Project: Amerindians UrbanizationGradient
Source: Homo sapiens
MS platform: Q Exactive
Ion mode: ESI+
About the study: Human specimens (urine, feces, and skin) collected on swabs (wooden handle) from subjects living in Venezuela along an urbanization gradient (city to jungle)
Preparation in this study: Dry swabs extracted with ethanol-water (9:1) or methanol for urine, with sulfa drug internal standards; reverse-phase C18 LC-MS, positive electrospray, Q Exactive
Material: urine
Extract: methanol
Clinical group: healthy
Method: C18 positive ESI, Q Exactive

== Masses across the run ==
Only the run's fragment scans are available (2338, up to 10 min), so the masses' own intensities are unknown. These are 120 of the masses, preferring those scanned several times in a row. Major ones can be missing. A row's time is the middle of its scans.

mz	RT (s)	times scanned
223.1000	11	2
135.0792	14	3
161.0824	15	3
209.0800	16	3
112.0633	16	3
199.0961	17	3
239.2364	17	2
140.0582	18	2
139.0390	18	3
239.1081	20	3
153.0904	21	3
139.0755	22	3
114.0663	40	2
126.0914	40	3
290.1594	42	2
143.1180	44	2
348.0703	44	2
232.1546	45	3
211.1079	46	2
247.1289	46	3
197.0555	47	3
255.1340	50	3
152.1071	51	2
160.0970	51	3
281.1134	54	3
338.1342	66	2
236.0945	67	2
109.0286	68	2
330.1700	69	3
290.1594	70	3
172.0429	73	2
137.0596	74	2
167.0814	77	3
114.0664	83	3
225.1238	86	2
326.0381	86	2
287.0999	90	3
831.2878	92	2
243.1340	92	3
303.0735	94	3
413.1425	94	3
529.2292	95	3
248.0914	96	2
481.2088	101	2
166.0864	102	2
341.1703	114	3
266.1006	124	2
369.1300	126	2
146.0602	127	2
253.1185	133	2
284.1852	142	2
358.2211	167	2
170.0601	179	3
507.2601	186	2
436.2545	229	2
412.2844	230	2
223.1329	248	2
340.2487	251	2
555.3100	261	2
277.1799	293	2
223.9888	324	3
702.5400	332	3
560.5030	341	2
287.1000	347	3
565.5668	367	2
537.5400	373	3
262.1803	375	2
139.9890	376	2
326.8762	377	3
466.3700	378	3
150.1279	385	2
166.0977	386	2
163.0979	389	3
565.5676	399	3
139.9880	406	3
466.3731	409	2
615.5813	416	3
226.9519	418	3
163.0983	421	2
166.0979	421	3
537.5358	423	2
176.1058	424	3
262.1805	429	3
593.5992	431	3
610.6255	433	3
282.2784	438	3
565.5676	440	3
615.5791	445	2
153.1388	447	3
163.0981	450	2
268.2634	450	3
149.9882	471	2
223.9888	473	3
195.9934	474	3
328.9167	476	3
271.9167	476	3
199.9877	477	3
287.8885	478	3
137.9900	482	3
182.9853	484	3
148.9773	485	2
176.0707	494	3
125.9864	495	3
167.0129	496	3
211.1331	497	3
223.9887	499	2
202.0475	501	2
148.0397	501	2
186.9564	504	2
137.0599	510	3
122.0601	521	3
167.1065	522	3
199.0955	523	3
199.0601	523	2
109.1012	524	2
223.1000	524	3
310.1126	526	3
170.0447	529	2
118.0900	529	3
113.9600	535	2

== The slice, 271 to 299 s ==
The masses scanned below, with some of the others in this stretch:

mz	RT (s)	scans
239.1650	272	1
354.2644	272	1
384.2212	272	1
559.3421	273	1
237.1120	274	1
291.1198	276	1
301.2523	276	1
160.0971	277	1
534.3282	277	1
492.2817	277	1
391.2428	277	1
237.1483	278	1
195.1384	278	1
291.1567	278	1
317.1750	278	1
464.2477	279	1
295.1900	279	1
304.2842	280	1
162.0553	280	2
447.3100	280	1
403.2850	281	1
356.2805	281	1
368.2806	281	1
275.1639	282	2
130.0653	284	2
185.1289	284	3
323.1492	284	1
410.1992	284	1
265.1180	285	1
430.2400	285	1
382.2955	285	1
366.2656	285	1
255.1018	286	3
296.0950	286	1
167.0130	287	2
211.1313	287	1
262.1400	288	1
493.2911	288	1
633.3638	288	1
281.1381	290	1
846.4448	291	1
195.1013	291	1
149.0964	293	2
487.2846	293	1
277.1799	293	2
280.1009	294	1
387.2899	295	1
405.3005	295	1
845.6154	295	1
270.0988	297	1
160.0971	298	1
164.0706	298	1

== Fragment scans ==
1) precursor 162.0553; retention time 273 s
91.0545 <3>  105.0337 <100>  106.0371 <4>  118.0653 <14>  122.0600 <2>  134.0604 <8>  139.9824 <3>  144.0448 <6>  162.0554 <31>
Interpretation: The ion is C9H8NO2+.
Peaks: 105.0337 C7H5O+ loss of C2H3NO; 118.0653 C8H8N+ loss of CO2; 134.0604 C8H8NO+ loss of CO; 144.0448 C9H6NO+ loss of H2O; 162.0554 C9H8NO2+ precursor

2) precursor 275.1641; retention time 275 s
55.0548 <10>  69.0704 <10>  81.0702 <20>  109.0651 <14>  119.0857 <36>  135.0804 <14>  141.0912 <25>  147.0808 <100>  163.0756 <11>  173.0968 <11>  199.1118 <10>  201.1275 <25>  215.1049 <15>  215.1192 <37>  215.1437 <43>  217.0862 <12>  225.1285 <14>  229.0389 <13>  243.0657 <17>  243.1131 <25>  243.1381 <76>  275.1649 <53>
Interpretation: The ion is C17H23O3+.
Peaks: 55.0548 C4H7+; 69.0704 C5H9+; 81.0702 C6H9+; 109.0651 C7H9O+; 119.0857 C9H11+; 135.0804 C9H11O+; 141.0912 C8H13O2+; 147.0808 C10H11O+; 163.0756 C10H11O2+; 173.0968 C12H13O+; 199.1118 C14H15O+ loss of C3H8O2; 201.1275 C14H17O+ loss of C3H6O2; 215.1437 C15H19O+ loss of C2H4O2; 217.0862 C13H13O3+ loss of C4H10; 225.1285 C16H17O+; 243.1381 C16H19O2+ loss of CH4O; 275.1649 C17H23O3+ precursor

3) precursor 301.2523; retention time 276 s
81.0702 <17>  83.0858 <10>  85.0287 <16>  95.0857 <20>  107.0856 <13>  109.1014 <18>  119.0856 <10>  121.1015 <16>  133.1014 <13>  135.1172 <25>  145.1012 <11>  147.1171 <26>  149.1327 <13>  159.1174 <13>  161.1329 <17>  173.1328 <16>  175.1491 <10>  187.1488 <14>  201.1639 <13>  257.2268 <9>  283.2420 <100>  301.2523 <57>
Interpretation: The ion is C21H33O+. Likely class: Steroids and steroid derivatives.
Peaks: 81.0702 C6H9+; 83.0858 C6H11+; 95.0857 C7H11+; 107.0856 C8H11+; 109.1014 C8H13+; 119.0856 C9H11+; 121.1015 C9H13+; 133.1014 C10H13+; 135.1172 C10H15+; 145.1012 C11H13+; 147.1171 C11H15+; 149.1327 C11H17+; 159.1174 C12H15+; 161.1329 C12H17+; 173.1328 C13H17+; 175.1491 C13H19+; 187.1488 C14H19+; 201.1639 C15H21+; 257.2268 C19H29+ loss of C2H4O; 283.2420 C21H31+ loss of H2O; 301.2523 C21H33O+ precursor

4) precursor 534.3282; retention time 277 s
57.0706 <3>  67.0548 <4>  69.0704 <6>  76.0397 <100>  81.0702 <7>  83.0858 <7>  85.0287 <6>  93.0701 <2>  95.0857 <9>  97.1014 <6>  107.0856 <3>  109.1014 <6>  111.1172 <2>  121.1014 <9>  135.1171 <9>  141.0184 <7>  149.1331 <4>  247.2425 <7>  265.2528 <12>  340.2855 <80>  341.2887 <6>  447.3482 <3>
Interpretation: C26H48NO10+; most likely C26H47NO10 as [M+H]+. No structure assigned. Likely class: Carboxylic acids and derivatives.
Candidates for C26H47NO10 [M+H]+, with the chance of each: CCCCCCC(CCCCCCCCCCC(=O)NCC(=O)O)OC1OC(C(=O)O)C(O)C(O)C1O (in silico): 13%; other: 87%
Peaks: 69.0704 C5H9+; 76.0397 C2H6NO2+; 81.0702 C6H9+; 83.0858 C6H11+; 85.0287 C4H5O2+; 95.0857 C7H11+; 97.1014 C7H13+; 109.1014 C8H13+; 121.1014 C9H13+; 135.1171 C10H15+; 141.0184 C6H5O4+; 149.1331 C11H17+; 247.2425 C18H31+; 265.2528 C18H33O+; 340.2855 C20H38NO3+

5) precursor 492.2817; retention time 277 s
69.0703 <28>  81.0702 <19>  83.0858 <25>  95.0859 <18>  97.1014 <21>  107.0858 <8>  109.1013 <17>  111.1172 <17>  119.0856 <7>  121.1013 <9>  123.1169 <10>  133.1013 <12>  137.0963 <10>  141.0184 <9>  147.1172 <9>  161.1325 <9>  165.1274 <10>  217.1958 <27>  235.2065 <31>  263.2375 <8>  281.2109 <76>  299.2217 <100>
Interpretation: C23H42NO10+; most likely C23H38O10 as [M+NH4]+. No structure assigned.
Peaks: 69.0703 C5H9+; 81.0702 C6H9+; 83.0858 C6H11+; 95.0859 C7H11+; 97.1014 C7H13+; 107.0858 C8H11+; 109.1013 C8H13+; 111.1172 C8H15+; 119.0856 C9H11+; 121.1013 C9H13+; 123.1169 C9H15+; 133.1013 C10H13+; 137.0963 C9H13O+; 141.0184 C6H5O4+; 147.1172 C11H15+; 161.1325 C12H17+; 165.1274 C11H17O+; 217.1958 C16H25+; 235.2065 C16H27O+; 263.2375 C18H31O+; 281.2109 C17H29O3+; 299.2217 C17H31O4+

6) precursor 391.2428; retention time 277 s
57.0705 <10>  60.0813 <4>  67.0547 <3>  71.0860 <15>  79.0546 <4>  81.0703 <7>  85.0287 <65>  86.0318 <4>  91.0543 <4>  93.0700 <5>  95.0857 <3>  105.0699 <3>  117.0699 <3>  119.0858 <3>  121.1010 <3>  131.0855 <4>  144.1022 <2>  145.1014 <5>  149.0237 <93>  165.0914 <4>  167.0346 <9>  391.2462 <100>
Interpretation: C21H36NaO5+; most likely C21H36O5 as [M+Na]+. No structure assigned.
Peaks: 57.0705 C4H9+; 71.0860 C5H11+; 79.0546 C6H7+; 81.0703 C6H9+; 85.0287 C4H5O2+; 93.0700 C7H9+; 145.1014 C11H13+; 149.0237 C8H5O3+; 165.0914 C10H13O2+; 167.0346 C8H7O4+; 391.2462 C21H36NaO5+ precursor

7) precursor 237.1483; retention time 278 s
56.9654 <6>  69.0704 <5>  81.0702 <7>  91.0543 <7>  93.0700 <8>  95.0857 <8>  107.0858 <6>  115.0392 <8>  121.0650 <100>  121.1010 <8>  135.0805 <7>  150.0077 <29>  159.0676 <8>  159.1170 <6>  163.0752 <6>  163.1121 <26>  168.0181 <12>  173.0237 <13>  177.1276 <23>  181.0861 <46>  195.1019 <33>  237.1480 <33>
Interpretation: The ion is C14H21O3+.
Peaks: 69.0704 C5H9+; 81.0702 C6H9+; 91.0543 C7H7+; 93.0700 C7H9+; 95.0857 C7H11+; 107.0858 C8H11+; 115.0392 C5H7O3+; 121.0650 C8H9O+; 121.1010 C9H13+; 135.0805 C9H11O+; 159.1170 C12H15+ loss of C2H6O3; 163.0752 C10H11O2+ loss of C4H10O; 163.1121 C11H15O+ loss of C3H6O2; 177.1276 C12H17O+ loss of C2H4O2; 181.0861 C10H13O3+ loss of C4H8; 195.1019 C11H15O3+ loss of C3H6; 237.1480 C14H21O3+ precursor

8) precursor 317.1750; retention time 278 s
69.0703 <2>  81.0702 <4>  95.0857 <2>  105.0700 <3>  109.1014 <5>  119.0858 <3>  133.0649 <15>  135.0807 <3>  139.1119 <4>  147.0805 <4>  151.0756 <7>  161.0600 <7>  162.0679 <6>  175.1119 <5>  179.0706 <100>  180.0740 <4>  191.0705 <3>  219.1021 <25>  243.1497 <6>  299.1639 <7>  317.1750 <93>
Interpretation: The ion is C19H25O4+.
Peaks: 81.0702 C6H9+; 109.1014 C8H13+; 133.0649 C9H9O+; 147.0805 C10H11O+; 151.0756 C9H11O2+; 161.0600 C10H9O2+; 175.1119 C12H15O+; 179.0706 C10H11O3+; 219.1021 C13H15O3+ loss of C6H10O; 299.1639 C19H23O3+ loss of H2O; 317.1750 C19H25O4+ precursor

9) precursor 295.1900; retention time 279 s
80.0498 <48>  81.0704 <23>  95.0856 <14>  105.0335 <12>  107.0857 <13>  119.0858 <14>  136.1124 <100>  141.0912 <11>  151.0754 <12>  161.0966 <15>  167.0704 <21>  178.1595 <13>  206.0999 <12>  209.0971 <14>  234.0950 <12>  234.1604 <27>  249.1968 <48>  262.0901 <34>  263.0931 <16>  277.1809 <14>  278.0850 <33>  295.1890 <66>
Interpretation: Tentative composition C17H27O4+.

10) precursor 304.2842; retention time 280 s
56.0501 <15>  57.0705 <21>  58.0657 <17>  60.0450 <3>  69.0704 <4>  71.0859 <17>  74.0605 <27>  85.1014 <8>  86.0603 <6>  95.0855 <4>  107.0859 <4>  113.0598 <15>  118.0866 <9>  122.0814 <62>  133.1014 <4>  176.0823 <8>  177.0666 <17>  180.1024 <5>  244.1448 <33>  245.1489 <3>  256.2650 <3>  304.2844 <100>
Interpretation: The ion is C17H38NO3+.
Candidates for C17H38NO3 [M]+, with the chance of each: CCCCCCCCCCCCC[N+](O)(CCO)CCO (in silico): 13%; other: 87%
Peaks: 56.0501 C3H6N+; 57.0705 C4H9+; 58.0657 C3H8N+; 60.0450 C2H6NO+; 69.0704 C5H9+; 71.0859 C5H11+; 74.0605 C3H8NO+; 85.1014 C6H13+; 86.0603 C4H8NO+; 95.0855 C7H11+; 107.0859 C8H11+; 113.0598 C6H9O2+; 118.0866 C5H12NO2+; 122.0814 C4H12NO3+; 133.1014 C10H13+; 256.2650 C16H34NO+ loss of CH4O2; 304.2844 C17H38NO3+ precursor

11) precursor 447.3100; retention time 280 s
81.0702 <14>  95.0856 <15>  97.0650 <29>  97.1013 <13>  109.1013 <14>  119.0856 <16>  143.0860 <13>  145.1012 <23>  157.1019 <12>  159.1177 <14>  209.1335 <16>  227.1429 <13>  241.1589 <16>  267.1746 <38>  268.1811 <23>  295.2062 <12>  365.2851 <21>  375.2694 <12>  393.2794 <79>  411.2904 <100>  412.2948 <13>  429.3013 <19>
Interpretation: C27H43O5+; most likely C27H42O5 as [M+H]+. No structure assigned. Likely class: Steroids and steroid derivatives.
Candidates for C27H42O5 [M+H]+, with the chance of each: 7alpha,12alpha-dihydroxy-3-oxocholest-4-en-27-oic acid, CC(CCCC(C)C1CCC2C3C(O)CC4=CC(=O)CCC4(C)C3CC(O)C12C)C(=O)O: 35%; CC(CCC(O)C(C)C(=O)O)C1CCC2C3C(O)CC4=CC(=O)CCC4(C)C3CCC12C: 7%; other: 58%
Peaks: 81.0702 C6H9+; 95.0856 C7H11+; 97.0650 C6H9O+; 97.1013 C7H13+; 109.1013 C8H13+; 119.0856 C9H11+; 143.0860 C11H11+; 145.1012 C11H13+; 157.1019 C12H13+; 159.1177 C12H15+; 209.1335 C16H17+; 227.1429 C16H19O+; 241.1589 C17H21O+; 268.1811 C19H24O+•; 365.2851 C26H37O+; 375.2694 C27H35O+; 393.2794 C27H37O2+ loss of 3 H2O; 411.2904 C27H39O3+ loss of 2 H2O; 429.3013 C27H41O4+ loss of H2O

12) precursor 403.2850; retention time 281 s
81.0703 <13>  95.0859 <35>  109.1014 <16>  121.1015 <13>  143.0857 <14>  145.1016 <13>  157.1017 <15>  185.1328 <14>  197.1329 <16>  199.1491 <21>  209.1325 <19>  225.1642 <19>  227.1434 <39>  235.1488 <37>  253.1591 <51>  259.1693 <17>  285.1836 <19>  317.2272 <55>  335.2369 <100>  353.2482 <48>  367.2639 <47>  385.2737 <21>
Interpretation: The ion is C25H39O4+. Likely class: Steroids and steroid derivatives.
Peaks: 81.0703 C6H9+; 95.0859 C7H11+; 109.1014 C8H13+; 121.1015 C9H13+; 143.0857 C11H11+; 145.1016 C11H13+; 157.1017 C12H13+; 185.1328 C14H17+; 197.1329 C15H17+; 199.1491 C15H19+; 209.1325 C16H17+; 225.1642 C17H21+; 227.1434 C16H19O+; 259.1693 C17H23O2+; 285.1836 C19H25O2+; 317.2272 C24H29+; 335.2369 C24H31O+; 353.2482 C24H33O2+; 367.2639 C25H35O2+ loss of 2 H2O; 385.2737 C25H37O3+ loss of H2O

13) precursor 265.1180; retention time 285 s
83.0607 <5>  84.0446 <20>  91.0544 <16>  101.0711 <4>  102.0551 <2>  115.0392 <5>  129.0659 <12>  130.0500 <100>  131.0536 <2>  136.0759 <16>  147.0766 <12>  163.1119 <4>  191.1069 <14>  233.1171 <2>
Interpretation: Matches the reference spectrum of Phenylacetylglutamine. Formula C13H16N2O4, ion [M+H]+, structure NC(=O)CCC(NC(=O)Cc1ccccc1)C(=O)O. Belongs to Organic acids and derivatives > Carboxylic acids and derivatives.
Peaks: 83.0607 C4H7N2+; 84.0446 C4H6NO+; 91.0544 C7H7+ benzyl/tropylium; 101.0711 C4H9N2O+; 102.0551 C4H8NO2+; 129.0659 C5H9N2O2+; 130.0500 C5H8NO3+; 136.0759 C8H10NO+; 147.0766 C5H11N2O3+

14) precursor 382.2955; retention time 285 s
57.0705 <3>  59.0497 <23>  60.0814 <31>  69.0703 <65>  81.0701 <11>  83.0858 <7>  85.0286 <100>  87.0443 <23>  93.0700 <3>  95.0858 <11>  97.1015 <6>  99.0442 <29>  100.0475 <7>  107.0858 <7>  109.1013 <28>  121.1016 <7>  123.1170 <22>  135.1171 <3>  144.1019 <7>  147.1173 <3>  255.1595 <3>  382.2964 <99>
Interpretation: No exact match. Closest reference: CAR 18:2 ([M+H]+ 424.3421), shifted by -42.0470 (-C3H6). Formula C22H39NO4, [M+H]+. The link is tentative.
Peaks: 57.0705 C4H9+; 60.0814 C3H10N+; 69.0703 C5H9+; 81.0701 C6H9+; 83.0858 C6H11+; 85.0286 C4H5O2+; 95.0858 C7H11+; 97.1015 C7H13+; 109.1013 C8H13+; 121.1016 C9H13+; 123.1170 C9H15+; 144.1019 C7H14NO2+; 147.1173 C11H15+; 382.2964 C22H40NO4+ precursor

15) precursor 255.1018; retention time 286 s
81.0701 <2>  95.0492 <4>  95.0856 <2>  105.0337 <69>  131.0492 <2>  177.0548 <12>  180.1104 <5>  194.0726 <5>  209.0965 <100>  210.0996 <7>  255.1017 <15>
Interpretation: Level 2: Ketoprofen | C16H14O3 | [M+H]+ | CC(C(=O)O)c1cccc(C(=O)c2ccccc2)c1. Belongs to Benzenoids / Benzene and substituted derivatives.
Peaks: 105.0337 C7H5O+ benzoyl; 131.0492 C9H7O+; 177.0548 C10H9O3+ loss of C6H6; 209.0965 C15H13O+ loss of CH2O2; 255.1017 C16H15O3+ precursor

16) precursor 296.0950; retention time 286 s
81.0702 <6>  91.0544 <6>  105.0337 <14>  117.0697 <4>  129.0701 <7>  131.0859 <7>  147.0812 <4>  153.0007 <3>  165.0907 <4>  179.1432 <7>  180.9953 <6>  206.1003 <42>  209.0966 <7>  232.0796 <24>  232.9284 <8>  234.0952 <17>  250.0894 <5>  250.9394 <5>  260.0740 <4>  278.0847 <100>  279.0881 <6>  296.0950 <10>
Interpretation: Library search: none. Candidate ion formulas, none certain: C14H18NO4S+, score 0.75. If right, neutral C14H17NO4S, [M+H]+. Assuming C14H18NO4S+: fragments: 278.0847 C14H16NO3S+, 260.0740 C14H14NO2S+, 250.0894 C13H16NO2S+, 234.0952 C13H16NOS+, 232.0796 C13H14NOS+, 206.1003 C12H16NS+, 180.9953 C8H5O3S+, 131.0859 C10H11+, 129.0701 C10H9+, 105.0337 C7H5O+, 91.0544 C7H7+, 81.0702 C6H9+. Mass differences fit H2O to 278.0847, CH2O2 + H2O to 232.0796.

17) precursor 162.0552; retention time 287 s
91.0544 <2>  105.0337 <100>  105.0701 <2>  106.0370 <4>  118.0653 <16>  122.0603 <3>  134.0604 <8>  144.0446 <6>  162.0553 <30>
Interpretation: The ion is C9H8NO2+.
Peaks: 105.0337 C7H5O+ loss of C2H3NO; 118.0653 C8H8N+ loss of CO2; 134.0604 C8H8NO+ loss of CO; 144.0446 C9H6NO+ loss of H2O; 162.0553 C9H8NO2+ precursor

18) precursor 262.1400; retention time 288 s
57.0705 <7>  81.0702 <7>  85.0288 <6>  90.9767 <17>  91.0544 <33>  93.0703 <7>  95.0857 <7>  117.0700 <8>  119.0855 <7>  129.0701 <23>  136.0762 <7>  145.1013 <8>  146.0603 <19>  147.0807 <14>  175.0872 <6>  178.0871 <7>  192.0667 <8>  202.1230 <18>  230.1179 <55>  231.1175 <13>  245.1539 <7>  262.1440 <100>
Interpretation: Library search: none. No formula scored well. Small ions: 136.0762 C8H10NO+, 119.0855 C9H11+, 95.0857 C7H11+, 93.0703 C7H9+, 91.0544 C7H7+, 85.0288 C4H5O2+, 81.0702 C6H9+, 57.0705 C4H9+. Possible markers: 91.0544 (benzyl or tropylium).

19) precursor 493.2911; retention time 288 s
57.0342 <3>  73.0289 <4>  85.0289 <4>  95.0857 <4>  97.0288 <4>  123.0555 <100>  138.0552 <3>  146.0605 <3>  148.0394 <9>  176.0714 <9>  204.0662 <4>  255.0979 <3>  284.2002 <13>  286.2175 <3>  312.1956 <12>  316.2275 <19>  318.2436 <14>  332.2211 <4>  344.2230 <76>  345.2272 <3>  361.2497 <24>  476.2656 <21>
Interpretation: The ion is C26H41N2O7+.
Peaks: 73.0289 C3H5O2+; 123.0555 C6H7N2O+; 148.0394 C8H6NO2+; 176.0714 C10H10NO2+; 284.2002 C19H26NO+; 312.1956 C20H26NO2+; 316.2275 C20H30NO2+; 318.2436 C20H32NO2+; 344.2230 C21H30NO3+; 361.2497 C21H33N2O3+; 476.2656 C26H38NO7+ loss of NH3

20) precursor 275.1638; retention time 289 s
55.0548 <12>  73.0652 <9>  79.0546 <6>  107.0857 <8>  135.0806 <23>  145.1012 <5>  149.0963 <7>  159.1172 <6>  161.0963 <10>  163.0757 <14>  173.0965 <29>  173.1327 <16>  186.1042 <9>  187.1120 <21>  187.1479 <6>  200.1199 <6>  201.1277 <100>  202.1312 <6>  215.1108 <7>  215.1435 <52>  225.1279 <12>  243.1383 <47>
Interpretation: The ion is C17H23O3+.
Peaks: 55.0548 C4H7+; 73.0652 C4H9O+; 79.0546 C6H7+; 107.0857 C8H11+; 135.0806 C9H11O+; 145.1012 C11H13+; 149.0963 C10H13O+; 159.1172 C12H15+; 161.0963 C11H13O+; 163.0757 C10H11O2+; 173.0965 C12H13O+; 173.1327 C13H17+; 187.1120 C13H15O+ loss of C4H8O2; 187.1479 C14H19+ loss of C3H4O3; 201.1277 C14H17O+ loss of C3H6O2; 215.1435 C15H19O+ loss of C2H4O2; 225.1279 C16H17O+; 243.1383 C16H19O2+ loss of CH4O

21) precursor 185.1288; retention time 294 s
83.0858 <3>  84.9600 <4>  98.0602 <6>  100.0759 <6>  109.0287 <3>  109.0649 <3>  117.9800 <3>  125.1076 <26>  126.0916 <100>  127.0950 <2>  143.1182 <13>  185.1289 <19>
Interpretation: The ion is C9H17N2O2+.
Peaks: 98.0602 C5H8NO+ loss of C4H9NO; 100.0759 C5H10NO+ loss of C4H7NO; 125.1076 C7H13N2+ loss of C2H4O2; 126.0916 C7H12NO+ loss of C2H5NO; 143.1182 C7H15N2O+ loss of C2H2O; 185.1289 C9H17N2O2+ precursor

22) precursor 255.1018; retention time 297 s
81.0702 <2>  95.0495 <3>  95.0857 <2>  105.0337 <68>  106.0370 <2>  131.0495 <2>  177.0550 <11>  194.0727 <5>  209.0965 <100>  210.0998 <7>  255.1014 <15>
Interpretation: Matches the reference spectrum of Ketoprofen. Formula C16H14O3, ion [M+H]+, structure CC(C(=O)O)c1cccc(C(=O)c2ccccc2)c1. Compound class: Benzenoids > Benzene and substituted derivatives.
Peaks: 105.0337 C7H5O+ benzoyl; 131.0495 C9H7O+; 177.0550 C10H9O3+ loss of C6H6; 209.0965 C15H13O+ loss of CH2O2; 255.1014 C16H15O3+ precursor

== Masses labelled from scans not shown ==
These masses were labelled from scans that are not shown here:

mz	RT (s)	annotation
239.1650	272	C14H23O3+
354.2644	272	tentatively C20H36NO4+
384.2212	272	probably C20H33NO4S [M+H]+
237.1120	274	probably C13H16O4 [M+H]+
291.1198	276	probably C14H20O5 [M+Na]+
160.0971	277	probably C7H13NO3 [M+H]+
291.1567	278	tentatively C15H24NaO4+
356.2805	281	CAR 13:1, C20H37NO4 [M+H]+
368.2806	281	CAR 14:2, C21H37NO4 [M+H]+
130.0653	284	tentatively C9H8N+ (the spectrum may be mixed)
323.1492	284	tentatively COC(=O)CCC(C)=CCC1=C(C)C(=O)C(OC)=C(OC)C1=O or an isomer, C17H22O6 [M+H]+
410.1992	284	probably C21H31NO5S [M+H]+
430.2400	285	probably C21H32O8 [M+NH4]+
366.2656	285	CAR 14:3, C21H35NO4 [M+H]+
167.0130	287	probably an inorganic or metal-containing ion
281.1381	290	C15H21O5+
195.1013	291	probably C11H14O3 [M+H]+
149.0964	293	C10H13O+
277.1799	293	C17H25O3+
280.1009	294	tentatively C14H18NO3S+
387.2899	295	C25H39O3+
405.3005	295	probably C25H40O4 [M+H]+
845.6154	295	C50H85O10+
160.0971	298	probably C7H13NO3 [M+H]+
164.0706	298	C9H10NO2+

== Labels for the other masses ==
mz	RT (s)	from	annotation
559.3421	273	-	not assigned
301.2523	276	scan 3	C21H33O+
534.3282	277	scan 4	probably C26H47NO10 [M+H]+
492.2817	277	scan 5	probably C23H38O10 [M+NH4]+
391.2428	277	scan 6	probably C21H36O5 [M+Na]+
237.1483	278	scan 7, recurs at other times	C14H21O3+ (perhaps background, or a peak's tail)
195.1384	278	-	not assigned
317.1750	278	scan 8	C19H25O4+
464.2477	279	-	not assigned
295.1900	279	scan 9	tentatively C17H27O4+
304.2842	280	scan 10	C17H38NO3+
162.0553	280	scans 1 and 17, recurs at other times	C9H8NO2+ (perhaps background, or a peak's tail)
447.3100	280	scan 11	probably C27H42O5 [M+H]+
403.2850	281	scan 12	C25H39O4+
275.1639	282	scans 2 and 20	C17H23O3+
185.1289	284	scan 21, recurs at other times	C9H17N2O2+ (perhaps background, or a peak's tail)
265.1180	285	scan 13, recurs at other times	putatively Phenylacetylglutamine, C13H16N2O4 [M+H]+ (perhaps background, or a peak's tail)
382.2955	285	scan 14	probably C22H39NO4 [M+H]+
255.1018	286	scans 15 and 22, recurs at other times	putatively Ketoprofen, C16H14O3 [M+H]+ (perhaps background, or a peak's tail)
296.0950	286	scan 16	not assigned
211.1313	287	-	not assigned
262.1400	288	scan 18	not assigned
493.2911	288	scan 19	C26H41N2O7+
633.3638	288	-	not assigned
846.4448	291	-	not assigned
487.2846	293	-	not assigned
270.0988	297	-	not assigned